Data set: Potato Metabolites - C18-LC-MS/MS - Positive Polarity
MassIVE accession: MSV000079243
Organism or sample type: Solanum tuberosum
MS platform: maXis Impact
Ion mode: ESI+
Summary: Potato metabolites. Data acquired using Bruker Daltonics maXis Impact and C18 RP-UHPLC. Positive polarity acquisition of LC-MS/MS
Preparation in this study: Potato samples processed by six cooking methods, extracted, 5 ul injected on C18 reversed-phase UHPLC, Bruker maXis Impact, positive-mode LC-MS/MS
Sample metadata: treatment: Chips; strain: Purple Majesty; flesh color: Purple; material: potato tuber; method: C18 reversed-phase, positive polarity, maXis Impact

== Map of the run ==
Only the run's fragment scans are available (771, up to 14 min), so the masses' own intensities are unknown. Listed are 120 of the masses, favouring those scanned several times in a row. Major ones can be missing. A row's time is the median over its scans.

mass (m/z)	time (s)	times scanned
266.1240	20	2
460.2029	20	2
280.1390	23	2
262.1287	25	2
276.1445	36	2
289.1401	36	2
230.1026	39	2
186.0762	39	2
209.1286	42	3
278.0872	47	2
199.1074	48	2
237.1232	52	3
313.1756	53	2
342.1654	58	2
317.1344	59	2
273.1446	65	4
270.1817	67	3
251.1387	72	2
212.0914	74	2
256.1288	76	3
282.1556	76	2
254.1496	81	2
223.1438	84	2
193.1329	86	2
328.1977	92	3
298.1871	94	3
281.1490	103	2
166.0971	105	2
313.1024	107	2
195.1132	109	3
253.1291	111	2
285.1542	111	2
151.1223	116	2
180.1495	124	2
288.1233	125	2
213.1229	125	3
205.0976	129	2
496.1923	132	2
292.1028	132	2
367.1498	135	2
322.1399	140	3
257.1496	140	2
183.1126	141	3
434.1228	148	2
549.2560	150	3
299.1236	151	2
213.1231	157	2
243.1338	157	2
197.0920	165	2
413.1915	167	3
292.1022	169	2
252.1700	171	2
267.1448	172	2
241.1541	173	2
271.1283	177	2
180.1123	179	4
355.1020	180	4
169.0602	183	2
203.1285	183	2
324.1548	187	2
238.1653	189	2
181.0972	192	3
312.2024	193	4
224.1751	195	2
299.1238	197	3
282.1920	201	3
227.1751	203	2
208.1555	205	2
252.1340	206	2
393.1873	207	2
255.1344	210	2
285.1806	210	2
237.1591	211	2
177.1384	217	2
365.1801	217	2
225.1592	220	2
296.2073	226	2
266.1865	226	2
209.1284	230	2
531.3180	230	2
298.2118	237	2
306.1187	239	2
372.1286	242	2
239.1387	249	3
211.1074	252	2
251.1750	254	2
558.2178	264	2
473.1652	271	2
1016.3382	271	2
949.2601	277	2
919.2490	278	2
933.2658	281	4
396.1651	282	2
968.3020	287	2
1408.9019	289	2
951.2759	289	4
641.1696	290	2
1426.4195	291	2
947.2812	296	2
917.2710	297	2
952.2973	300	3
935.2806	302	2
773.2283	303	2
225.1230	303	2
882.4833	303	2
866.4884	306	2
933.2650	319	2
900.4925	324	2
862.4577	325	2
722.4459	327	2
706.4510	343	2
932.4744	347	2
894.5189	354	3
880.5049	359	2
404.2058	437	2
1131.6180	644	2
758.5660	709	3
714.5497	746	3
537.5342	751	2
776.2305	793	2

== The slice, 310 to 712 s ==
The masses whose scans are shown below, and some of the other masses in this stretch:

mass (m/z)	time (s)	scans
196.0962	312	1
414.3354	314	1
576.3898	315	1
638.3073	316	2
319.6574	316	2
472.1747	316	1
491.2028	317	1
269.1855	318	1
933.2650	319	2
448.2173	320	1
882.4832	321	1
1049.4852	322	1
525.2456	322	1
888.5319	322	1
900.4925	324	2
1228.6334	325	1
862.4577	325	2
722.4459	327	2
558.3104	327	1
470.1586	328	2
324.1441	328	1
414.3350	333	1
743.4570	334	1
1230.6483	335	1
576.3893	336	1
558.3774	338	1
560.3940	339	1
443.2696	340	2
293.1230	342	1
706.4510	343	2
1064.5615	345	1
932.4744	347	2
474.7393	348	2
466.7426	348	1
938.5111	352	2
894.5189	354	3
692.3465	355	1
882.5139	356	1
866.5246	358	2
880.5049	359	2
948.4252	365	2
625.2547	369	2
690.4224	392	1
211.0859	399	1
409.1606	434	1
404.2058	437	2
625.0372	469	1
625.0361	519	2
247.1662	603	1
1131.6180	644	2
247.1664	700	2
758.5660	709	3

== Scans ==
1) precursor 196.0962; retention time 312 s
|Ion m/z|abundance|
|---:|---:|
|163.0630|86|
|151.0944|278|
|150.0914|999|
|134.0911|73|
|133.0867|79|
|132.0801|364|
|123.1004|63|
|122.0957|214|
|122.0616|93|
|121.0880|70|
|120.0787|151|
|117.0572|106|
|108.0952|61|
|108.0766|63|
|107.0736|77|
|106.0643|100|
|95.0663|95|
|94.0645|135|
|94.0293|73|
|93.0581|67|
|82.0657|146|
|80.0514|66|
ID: C10H14NO3+; most likely C10H13NO3 as [M+H]+. No structure assigned.
Assigned peaks: 150.0914 = C9H12NO+ (CH2O2 lost) | 132.0801 = C9H10N+ (CH2O2 + H2O lost) | 122.0957 = C8H12N+ (C2H2O3 lost) | 117.0572 = C8H7N+• | 106.0643 = C7H8N+ (C3H6O3 lost) | 94.0645 = C6H8N+ (C4H6O3 lost) | 94.0293 = C5H4NO+ (C5H10O2 lost) | 82.0657 = C5H8N+ (C5H6O3 lost)

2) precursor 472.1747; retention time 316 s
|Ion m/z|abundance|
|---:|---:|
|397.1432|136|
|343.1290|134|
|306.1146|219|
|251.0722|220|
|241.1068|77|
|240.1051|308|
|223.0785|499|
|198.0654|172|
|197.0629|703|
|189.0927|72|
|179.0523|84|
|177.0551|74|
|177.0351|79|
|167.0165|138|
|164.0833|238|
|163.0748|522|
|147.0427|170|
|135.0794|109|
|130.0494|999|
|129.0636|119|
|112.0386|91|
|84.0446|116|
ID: [M+H]+ of C20H29N3O8S; a weak lead is CC(C)(C)c1cc(O)c(SCC(NC(=O)CCC(N)C(=O)O)C(=O)NCC(=O)O)cc1O or something close to it. Likely class: Carboxylic acids and derivatives.
Structure candidates for C20H29N3O8S [M+H]+, most likely first: CC(C)(C)c1cc(O)c(SCC(NC(=O)CCC(N)C(=O)O)C(=O)NCC(=O)O)cc1O: 12% | not listed: 88%
Assigned peaks: 397.1432 = C18H25N2O6S+ (C2H5NO2 lost) | 306.1146 = C16H20NO3S+ (C4H10N2O5 lost) | 251.0722 = C13H15O3S+ | 240.1051 = C12H18NO2S+ | 223.0785 = C12H15O2S+ | 197.0629 = C10H13O2S+ | 179.0523 = C10H11OS+ | 177.0551 = C10H9O3+ | 167.0165 = C8H7O2S+ | 164.0833 = C10H12O2+• | 163.0748 = C10H11O2+ | 135.0794 = C9H11O+ | 130.0494 = C5H8NO3+ | 112.0386 = C5H6NO2+ | 84.0446 = C4H6NO+

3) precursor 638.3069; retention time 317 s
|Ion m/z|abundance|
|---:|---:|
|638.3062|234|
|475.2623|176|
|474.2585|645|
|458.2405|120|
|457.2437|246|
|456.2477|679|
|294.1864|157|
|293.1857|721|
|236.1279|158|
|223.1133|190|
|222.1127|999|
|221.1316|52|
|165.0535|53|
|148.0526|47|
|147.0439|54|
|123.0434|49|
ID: [M+H]+ of C34H43N3O9; best candidate, uncertain: O=C(CCc1ccc(O)c(O)c1)NCCCCN(CCCNC(=O)CCc1ccc(O)c(O)c1)C(=O)CCc1ccc(O)c(O)c1. Likely class: Phenols.
Structure candidates for C34H43N3O9 [M+H]+, most likely first: O=C(CCc1ccc(O)c(O)c1)NCCCCN(CCCNC(=O)CCc1ccc(O)c(O)c1)C(=O)CCc1ccc(O)c(O)c1: 58% | not listed: 42%
Assigned peaks: 638.3062 = C34H44N3O9+ precursor | 474.2585 = C25H36N3O6+ (C9H8O3 lost) | 457.2437 = C23H37O9+ (C11H7N3 lost) | 456.2477 = C25H34N3O5+ (C9H10O4 lost) | 293.1857 = C16H25N2O3+ | 236.1279 = C13H18NO3+ | 222.1127 = C12H16NO3+ | 221.1316 = C17H17+ | 165.0535 = C9H9O3+ | 147.0439 = C9H7O2+ | 123.0434 = C7H7O2+

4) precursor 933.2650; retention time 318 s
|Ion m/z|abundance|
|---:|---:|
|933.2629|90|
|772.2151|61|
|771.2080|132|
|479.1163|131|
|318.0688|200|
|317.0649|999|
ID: Petunidin-3-coumaroyl rutinoside-5-glucoside, C43H49O23, [M]+, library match (level 2). SMILES COc1cc(-c2[o+]c3cc(O)cc(OC4OC(CO)C(O)C(O)C4O)c3cc2OC2OC(COC3OC(C)C(OC(=O)C=Cc4ccc(O)cc4)C(O)C3O)C(O)C(O)C2O)cc(O)c1O Isomers are not excluded. Class: Flavonoids.
Assigned peaks: 933.2629 = C43H49O23+ precursor | 771.2080 = C37H39O18+ (C6H10O5 lost) | 479.1163 = C22H23O12+ | 317.0649 = C16H13O7+

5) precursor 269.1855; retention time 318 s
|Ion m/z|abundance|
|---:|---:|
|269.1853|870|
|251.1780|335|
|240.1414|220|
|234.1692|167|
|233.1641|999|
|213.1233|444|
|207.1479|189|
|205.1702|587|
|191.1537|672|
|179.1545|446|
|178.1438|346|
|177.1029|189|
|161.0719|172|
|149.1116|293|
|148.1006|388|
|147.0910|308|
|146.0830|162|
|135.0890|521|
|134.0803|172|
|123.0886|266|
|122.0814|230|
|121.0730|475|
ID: C14H25N2O3+; most likely C14H24N2O3 as [M+H]+. No structure assigned. Likely class: Diazines.
Assigned peaks: 269.1853 = C14H25N2O3+ precursor | 233.1641 = C14H21N2O+ (2 H2O lost) | 213.1233 = C10H17N2O3+ (C4H8 lost) | 207.1479 = C12H19N2O+ (C2H6O2 lost) | 205.1702 = C13H21N2+ (CH2O2 + H2O lost) | 191.1537 = C12H19N2+ (C2H6O3 lost) | 179.1545 = C11H19N2+ (C3H6O3 lost) | 178.1438 = C8H20NO3+ (C6H5N lost) | 147.0910 = C9H11N2+ | 146.0830 = C9H10N2+• | 134.0803 = C5H12NO3+ (C9H13N lost) | 122.0814 = C4H12NO3+ (C10H13N lost)

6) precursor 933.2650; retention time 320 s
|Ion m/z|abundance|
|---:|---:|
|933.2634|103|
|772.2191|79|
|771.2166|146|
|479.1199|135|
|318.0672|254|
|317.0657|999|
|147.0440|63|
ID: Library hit: Petunidin-3-coumaroyl rutinoside-5-glucoside; C43H49O23; [M]+; COc1cc(-c2[o+]c3cc(O)cc(OC4OC(CO)C(O)C(O)C4O)c3cc2OC2OC(COC3OC(C)C(OC(=O)C=Cc4ccc(O)cc4)C(O)C3O)C(O)C(O)C2O)cc(O)c1O. No standard was run, so an isomer is possible. Class: Phenylpropanoids and polyketides / Flavonoids.
Assigned peaks: 933.2634 = C43H49O23+ precursor | 317.0657 = C16H13O7+

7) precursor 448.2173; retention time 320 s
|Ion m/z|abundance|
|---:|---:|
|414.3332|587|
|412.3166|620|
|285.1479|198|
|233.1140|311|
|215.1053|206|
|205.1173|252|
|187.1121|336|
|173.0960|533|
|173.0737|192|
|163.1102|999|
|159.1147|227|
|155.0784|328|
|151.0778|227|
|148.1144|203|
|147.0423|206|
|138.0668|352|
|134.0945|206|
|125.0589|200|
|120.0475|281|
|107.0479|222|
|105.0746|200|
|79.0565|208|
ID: Ion formula probably C20H34NO10+. Some main peaks are unassigned, so the spectrum may be mixed.

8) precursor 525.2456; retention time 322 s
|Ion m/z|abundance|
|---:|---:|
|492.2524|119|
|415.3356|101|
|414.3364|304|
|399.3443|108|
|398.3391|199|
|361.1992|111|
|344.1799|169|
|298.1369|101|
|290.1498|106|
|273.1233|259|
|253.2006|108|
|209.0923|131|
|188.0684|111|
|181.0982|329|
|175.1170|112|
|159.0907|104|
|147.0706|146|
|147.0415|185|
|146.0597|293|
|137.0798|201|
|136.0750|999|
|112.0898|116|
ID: Ion formula probably C26H33N6O6+.
Assigned peaks: 344.1799 = C15H26N3O6+ (C11H7N3 lost) | 290.1498 = C15H20N3O3+ | 273.1233 = C15H17N2O3+ | 253.2006 = C13H25N4O+ | 209.0923 = C10H13N2O3+ | 181.0982 = C9H13N2O2+ | 159.0907 = C10H11N2+ | 146.0597 = C9H8NO+ | 136.0750 = C8H10NO+

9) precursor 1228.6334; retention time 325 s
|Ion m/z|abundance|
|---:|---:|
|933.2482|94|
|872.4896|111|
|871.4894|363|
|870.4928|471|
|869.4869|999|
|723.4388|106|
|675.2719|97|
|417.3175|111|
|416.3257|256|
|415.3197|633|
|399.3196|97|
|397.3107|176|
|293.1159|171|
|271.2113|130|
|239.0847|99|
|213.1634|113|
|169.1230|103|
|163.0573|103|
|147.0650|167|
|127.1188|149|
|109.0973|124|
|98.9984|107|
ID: The ion is C57H98NO27+. Likely class: Steroids and steroid derivatives.
Assigned peaks: 872.4896 = C40H74NO19+ | 871.4894 = C41H75O19+ | 723.4388 = C32H67O17+ | 415.3197 = C27H43O3+ | 397.3107 = C27H41O2+ | 293.1159 = C19H17O3+ | 239.0847 = C19H11+ | 213.1634 = C16H21+ | 169.1230 = C10H17O2+ | 147.0650 = C6H11O4+

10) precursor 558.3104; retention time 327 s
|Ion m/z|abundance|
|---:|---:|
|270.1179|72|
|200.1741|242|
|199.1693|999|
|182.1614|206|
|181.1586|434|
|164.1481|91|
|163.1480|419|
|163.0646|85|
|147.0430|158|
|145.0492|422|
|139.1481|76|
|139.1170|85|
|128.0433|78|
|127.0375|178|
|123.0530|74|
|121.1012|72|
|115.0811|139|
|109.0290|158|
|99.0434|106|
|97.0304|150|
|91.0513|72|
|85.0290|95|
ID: C24H48NO13+; most likely C24H44O13 as [M+NH4]+. No structure assigned.
Assigned peaks: 270.1179 = C9H20NO8+ | 199.1693 = C12H23O2+ | 181.1586 = C12H21O+ | 163.1480 = C12H19+ | 147.0430 = C9H7O2+ | 145.0492 = C6H9O4+ | 139.1481 = C10H19+ | 127.0375 = C6H7O3+ | 121.1012 = C9H13+ | 109.0290 = C6H5O2+ | 99.0434 = C5H7O2+ | 85.0290 = C4H5O2+

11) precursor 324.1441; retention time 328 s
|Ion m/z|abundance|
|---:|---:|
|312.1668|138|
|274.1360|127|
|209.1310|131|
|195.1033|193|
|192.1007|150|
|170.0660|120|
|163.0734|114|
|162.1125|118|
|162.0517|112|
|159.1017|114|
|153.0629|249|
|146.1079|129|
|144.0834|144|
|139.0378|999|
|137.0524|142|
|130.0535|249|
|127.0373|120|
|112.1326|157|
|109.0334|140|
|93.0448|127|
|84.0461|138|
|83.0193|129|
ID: C16H22NO6+; most likely C16H21NO6 as [M+H]+. No structure assigned. Some main peaks are unassigned, so the spectrum may be mixed.

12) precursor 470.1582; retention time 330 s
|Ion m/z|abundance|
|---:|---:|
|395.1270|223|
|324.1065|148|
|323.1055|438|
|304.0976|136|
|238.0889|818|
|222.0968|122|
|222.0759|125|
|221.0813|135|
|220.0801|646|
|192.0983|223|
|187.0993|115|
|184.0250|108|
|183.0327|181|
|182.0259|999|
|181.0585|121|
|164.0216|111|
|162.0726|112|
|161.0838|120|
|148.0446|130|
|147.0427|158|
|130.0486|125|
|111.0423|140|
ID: C20H28N3O8S+; most likely C20H27N3O8S as [M+H]+. No structure assigned. This scan alone may not settle the call.
Assigned peaks: 395.1270 = C18H23N2O6S+ (C2H5NO2 lost) | 323.1055 = C15H19N2O4S+ (C5H9NO4 lost) | 238.0889 = C12H16NO2S+ | 222.0968 = C8H16NO6+ | 222.0759 = C11H12NO4+ | 192.0983 = C6H14N3O4+ | 187.0993 = C12H13NO+• | 184.0250 = C7H6NO5+ | 183.0327 = C5H11O5S+ | 182.0259 = C8H8NO2S+ | 164.0216 = C7H4N2O3+• | 161.0838 = C10H11NO+• | 130.0486 = C5H8NO3+ | 111.0423 = C4H5N3O+•

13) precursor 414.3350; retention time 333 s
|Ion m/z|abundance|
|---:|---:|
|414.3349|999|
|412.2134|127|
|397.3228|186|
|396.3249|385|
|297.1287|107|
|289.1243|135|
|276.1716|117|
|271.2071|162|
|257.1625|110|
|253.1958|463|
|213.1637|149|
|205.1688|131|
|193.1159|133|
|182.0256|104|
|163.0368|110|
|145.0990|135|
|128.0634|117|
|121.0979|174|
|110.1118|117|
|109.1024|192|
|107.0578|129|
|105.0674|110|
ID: Ion formula probably C27H44NO2+.

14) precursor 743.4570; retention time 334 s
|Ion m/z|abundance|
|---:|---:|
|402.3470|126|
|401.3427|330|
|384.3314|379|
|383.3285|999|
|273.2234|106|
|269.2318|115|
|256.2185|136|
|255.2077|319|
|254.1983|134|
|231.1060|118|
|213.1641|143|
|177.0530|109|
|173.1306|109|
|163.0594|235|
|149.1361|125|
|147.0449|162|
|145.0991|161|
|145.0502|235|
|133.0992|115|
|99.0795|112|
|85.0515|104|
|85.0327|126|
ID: The ion is C39H67O13+. Likely class: Steroids and steroid derivatives.
Structure candidates for C39H66O13 [M+H]+, most likely first: CC(CO)CCC1OC2CC3C4CCC5CC(OC6OC(CO)C(O)C(O)C6OC6OC(CO)C(O)C(O)C6O)CCC5(C)C4CCC3(C)C2C1C: 4% | CC(C)CCC(O)C(C)C1C(OC2OC(CO)C(O)C(O)C2O)CC2C3CC=C4CC(OC5OC(CO)C(O)C(O)C5O)CCC4(C)C3CCC21C: 3% | CC(C)CCCC(C)C1C(OC2OC(CO)C(O)C(O)C2O)CC2C3CC=C4CC(OC5OC(CO)C(O)C(O)C5O)CCC4(C)C3CC(O)C21C: 3% | not listed: 90%
Assigned peaks: 401.3427 = C27H45O2+ | 383.3285 = C27H43O+ | 256.2185 = C19H28+• | 213.1641 = C16H21+ | 177.0530 = C10H9O3+ | 163.0594 = C6H11O5+ | 147.0449 = C9H7O2+ | 145.0502 = C6H9O4+ | 99.0795 = C6H11O+

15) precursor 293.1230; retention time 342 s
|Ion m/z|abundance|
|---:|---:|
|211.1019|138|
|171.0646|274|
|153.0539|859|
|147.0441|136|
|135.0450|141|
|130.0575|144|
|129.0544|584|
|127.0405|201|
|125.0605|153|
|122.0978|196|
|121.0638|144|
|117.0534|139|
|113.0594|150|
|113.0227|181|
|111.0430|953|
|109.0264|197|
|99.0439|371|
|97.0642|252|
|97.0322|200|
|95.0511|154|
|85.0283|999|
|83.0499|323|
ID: The ion is C12H21O8+.
Assigned peaks: 171.0646 = C8H11O4+ (C4H10O4 lost) | 153.0539 = C8H9O3+ | 147.0441 = C9H7O2+ | 135.0450 = C8H7O2+ | 129.0544 = C6H9O3+ (C6H12O5 lost) | 125.0605 = C7H9O2+ (C5H12O6 lost) | 121.0638 = C8H9O+ | 117.0534 = C5H9O3+ (C7H12O5 lost) | 113.0594 = C6H9O2+ (C6H12O6 lost) | 113.0227 = C5H5O3+ (C7H16O5 lost) | 111.0430 = C6H7O2+ (C6H14O6 lost) | 99.0439 = C5H7O2+ (C7H14O6 lost) | 97.0642 = C6H9O+ (C6H12O7 lost) | 85.0283 = C4H5O2+ | 83.0499 = C5H7O+

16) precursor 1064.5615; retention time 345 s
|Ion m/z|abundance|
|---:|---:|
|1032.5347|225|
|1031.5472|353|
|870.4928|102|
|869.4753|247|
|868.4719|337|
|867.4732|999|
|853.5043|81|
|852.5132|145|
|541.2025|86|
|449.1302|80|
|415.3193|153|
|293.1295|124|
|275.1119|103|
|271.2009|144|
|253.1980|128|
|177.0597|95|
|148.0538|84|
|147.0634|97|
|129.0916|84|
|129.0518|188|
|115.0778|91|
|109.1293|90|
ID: The ion is C51H86NO22+. Likely class: Steroids and steroid derivatives.
Assigned peaks: 1032.5347 = C50H82NO21+ (CH4O lost) | 415.3193 = C27H43O3+ | 275.1119 = C12H19O7+ | 129.0916 = C7H13O2+

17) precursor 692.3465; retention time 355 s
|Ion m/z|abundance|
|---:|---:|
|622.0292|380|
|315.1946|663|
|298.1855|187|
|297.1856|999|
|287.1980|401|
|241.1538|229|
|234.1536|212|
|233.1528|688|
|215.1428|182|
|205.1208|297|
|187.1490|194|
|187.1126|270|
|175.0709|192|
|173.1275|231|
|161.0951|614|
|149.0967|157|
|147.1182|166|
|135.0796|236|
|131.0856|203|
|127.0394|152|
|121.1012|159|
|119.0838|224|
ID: C32H54NO15+; most likely C32H50O15 as [M+NH4]+. No structure assigned.
Assigned peaks: 315.1946 = C20H27O3+ | 298.1855 = C12H28NO7+ | 297.1856 = C20H25O2+ | 287.1980 = C19H27O2+ | 233.1528 = C15H21O2+ | 215.1428 = C15H19O+ | 205.1208 = C13H17O2+ | 187.1490 = C14H19+ | 187.1126 = C13H15O+ | 161.0951 = C11H13O+ | 149.0967 = C10H13O+ | 135.0796 = C9H11O+ | 131.0856 = C10H11+ | 127.0394 = C6H7O3+ | 121.1012 = C9H13+

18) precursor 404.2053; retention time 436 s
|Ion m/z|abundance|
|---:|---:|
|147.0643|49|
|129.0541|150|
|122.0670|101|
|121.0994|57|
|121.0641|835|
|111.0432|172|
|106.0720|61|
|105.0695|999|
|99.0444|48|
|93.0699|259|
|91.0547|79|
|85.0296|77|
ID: C22H30NO6+; most likely C22H26O6 as [M+NH4]+. No structure assigned.
Structure candidates for C22H26O6 [M+NH4]+, most likely first: Cc1ccc(C2OC3COC(c4ccc(C)cc4)OC3C(C(O)CO)O2)cc1: 46% | Cc1ccc(C2OCC(C(O)C(O)C3COC(c4ccc(C)cc4)O3)O2)cc1: 8% | Cc1ccccc1C1OC2COC(c3ccccc3C)OC2C(C(O)CO)O1: 5% | Cc1ccc(C2OCC(C3OC(c4ccc(C)cc4)OC3C(O)CO)O2)cc1: 5% | not listed: 36%
Assigned peaks: 147.0643 = C6H11O4+ | 129.0541 = C6H9O3+ | 121.0641 = C8H9O+ | 111.0432 = C6H7O2+ | 105.0695 = C8H9+ | 99.0444 = C5H7O2+ | 93.0699 = C7H9+ | 91.0547 = C7H7+

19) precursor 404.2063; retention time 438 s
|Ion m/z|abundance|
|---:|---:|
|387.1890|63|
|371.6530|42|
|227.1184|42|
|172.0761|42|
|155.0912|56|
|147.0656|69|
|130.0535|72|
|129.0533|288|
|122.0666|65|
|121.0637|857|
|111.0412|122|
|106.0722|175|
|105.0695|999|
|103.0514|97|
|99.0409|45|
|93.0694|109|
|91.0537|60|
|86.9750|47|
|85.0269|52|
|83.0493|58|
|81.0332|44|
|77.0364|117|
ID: C22H30NO6+; most likely C22H26O6 as [M+NH4]+. No structure assigned.
Structure candidates for C22H26O6 [M+NH4]+, most likely first: Cc1ccc(C2OC3COC(c4ccc(C)cc4)OC3C(C(O)CO)O2)cc1: 47% | Cc1ccc(C2OCC(C(O)C(O)C3COC(c4ccc(C)cc4)O3)O2)cc1: 9% | Cc1ccccc1C1OC2COC(c3ccccc3C)OC2C(C(O)CO)O1: 4% | Cc1ccc(C2OCC(C3OC(c4ccc(C)cc4)OC3C(O)CO)O2)cc1: 3% | not listed: 37%
Assigned peaks: 172.0761 = C11H10NO+ | 147.0656 = C6H11O4+ | 129.0533 = C6H9O3+ | 121.0637 = C8H9O+ | 105.0695 = C8H9+ | 93.0694 = C7H9+ | 91.0537 = C7H7+ | 83.0493 = C5H7O+ | 81.0332 = C5H5O+

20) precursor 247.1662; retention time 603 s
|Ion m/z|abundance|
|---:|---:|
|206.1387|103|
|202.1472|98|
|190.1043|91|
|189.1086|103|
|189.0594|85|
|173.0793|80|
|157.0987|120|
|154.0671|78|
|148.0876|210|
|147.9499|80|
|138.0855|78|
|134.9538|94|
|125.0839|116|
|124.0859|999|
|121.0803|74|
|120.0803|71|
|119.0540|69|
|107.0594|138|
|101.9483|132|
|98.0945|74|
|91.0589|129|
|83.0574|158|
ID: Ion formula probably C11H23N2O4+. Some main peaks are unassigned, so the spectrum may be mixed.

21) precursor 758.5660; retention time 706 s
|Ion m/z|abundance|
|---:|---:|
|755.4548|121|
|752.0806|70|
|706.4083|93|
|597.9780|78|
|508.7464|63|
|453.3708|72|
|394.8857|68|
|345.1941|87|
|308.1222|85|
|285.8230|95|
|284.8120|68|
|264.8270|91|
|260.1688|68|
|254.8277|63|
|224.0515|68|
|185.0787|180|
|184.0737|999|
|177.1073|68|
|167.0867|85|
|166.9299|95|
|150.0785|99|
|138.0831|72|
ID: PC 34:2, C42H80NO8P, [M+H]+; phosphatidylcholine by its class-specific fragments.
Assigned peaks: 453.3708 = C24H54O5P+ | 184.0737 = C5H15NO4P+

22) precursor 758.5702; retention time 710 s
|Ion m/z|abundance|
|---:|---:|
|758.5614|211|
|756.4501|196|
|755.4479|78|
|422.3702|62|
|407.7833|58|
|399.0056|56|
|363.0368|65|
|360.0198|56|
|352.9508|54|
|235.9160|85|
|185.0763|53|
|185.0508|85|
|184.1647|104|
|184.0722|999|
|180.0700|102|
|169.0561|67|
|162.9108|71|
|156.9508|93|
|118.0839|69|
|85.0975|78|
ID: [M+H]+ of PC 34:2, C42H80NO8P (rule-based lipid annotation).
Assigned peaks: 758.5614 = C42H81NO8P+ precursor | 184.0722 = C5H15NO4P+

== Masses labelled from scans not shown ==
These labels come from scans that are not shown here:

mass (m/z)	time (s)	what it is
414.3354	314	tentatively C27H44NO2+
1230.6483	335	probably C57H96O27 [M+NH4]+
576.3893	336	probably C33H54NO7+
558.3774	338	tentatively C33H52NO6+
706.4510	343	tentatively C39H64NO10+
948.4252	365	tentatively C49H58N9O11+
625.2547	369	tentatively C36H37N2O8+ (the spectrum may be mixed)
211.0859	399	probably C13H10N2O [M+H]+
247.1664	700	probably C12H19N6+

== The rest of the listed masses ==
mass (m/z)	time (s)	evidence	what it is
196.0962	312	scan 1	probably C10H13NO3 [M+H]+
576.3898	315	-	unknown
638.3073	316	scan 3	tentatively O=C(CCc1ccc(O)c(O)c1)NCCCCN(CCCNC(=O)CCc1ccc(O)c(O)c1)C(=O)CCc1ccc(O)c(O)c1, C34H43N3O9 [M+H]+
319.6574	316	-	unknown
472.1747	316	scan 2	tentatively CC(C)(C)c1cc(O)c(SCC(NC(=O)CCC(N)C(=O)O)C(=O)NCC(=O)O)cc1O or an isomer, C20H29N3O8S [M+H]+
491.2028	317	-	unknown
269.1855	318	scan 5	probably C14H24N2O3 [M+H]+
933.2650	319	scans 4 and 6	putatively Petunidin-3-coumaroyl rutinoside-5-glucoside or an isomer, C43H49O23 [M]+
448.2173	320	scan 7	tentatively C20H34NO10+ (the spectrum may be mixed)
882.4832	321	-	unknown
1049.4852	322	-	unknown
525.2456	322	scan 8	tentatively C26H33N6O6+
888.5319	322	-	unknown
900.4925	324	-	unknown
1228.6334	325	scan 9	C57H98NO27+
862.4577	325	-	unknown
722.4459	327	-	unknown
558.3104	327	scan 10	probably C24H44O13 [M+NH4]+
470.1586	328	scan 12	probably C20H27N3O8S [M+H]+
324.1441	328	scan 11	probably C16H21NO6 [M+H]+ (the spectrum may be mixed)
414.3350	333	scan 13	tentatively C27H44NO2+
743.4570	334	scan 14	C39H67O13+
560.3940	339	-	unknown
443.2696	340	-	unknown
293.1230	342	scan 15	C12H21O8+
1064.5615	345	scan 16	C51H86NO22+
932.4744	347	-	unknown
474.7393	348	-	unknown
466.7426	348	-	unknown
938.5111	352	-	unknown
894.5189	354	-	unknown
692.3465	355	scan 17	probably C32H50O15 [M+NH4]+
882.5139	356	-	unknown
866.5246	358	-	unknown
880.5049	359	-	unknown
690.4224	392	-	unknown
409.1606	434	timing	probably [M+Na]+ of the molecule that gives 404.2058 (C22H26O6)
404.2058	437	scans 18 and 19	probably C22H26O6 [M+NH4]+
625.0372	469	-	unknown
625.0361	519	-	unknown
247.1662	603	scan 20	tentatively C11H23N2O4+ (the spectrum may be mixed)
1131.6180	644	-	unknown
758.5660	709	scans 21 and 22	PC 34:2, C42H80NO8P [M+H]+

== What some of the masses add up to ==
- At 437 s, 2 masses probably come from one molecule, C22H26O6: 404.2058 [M+NH4]+ and 409.1606 [M+Na]+.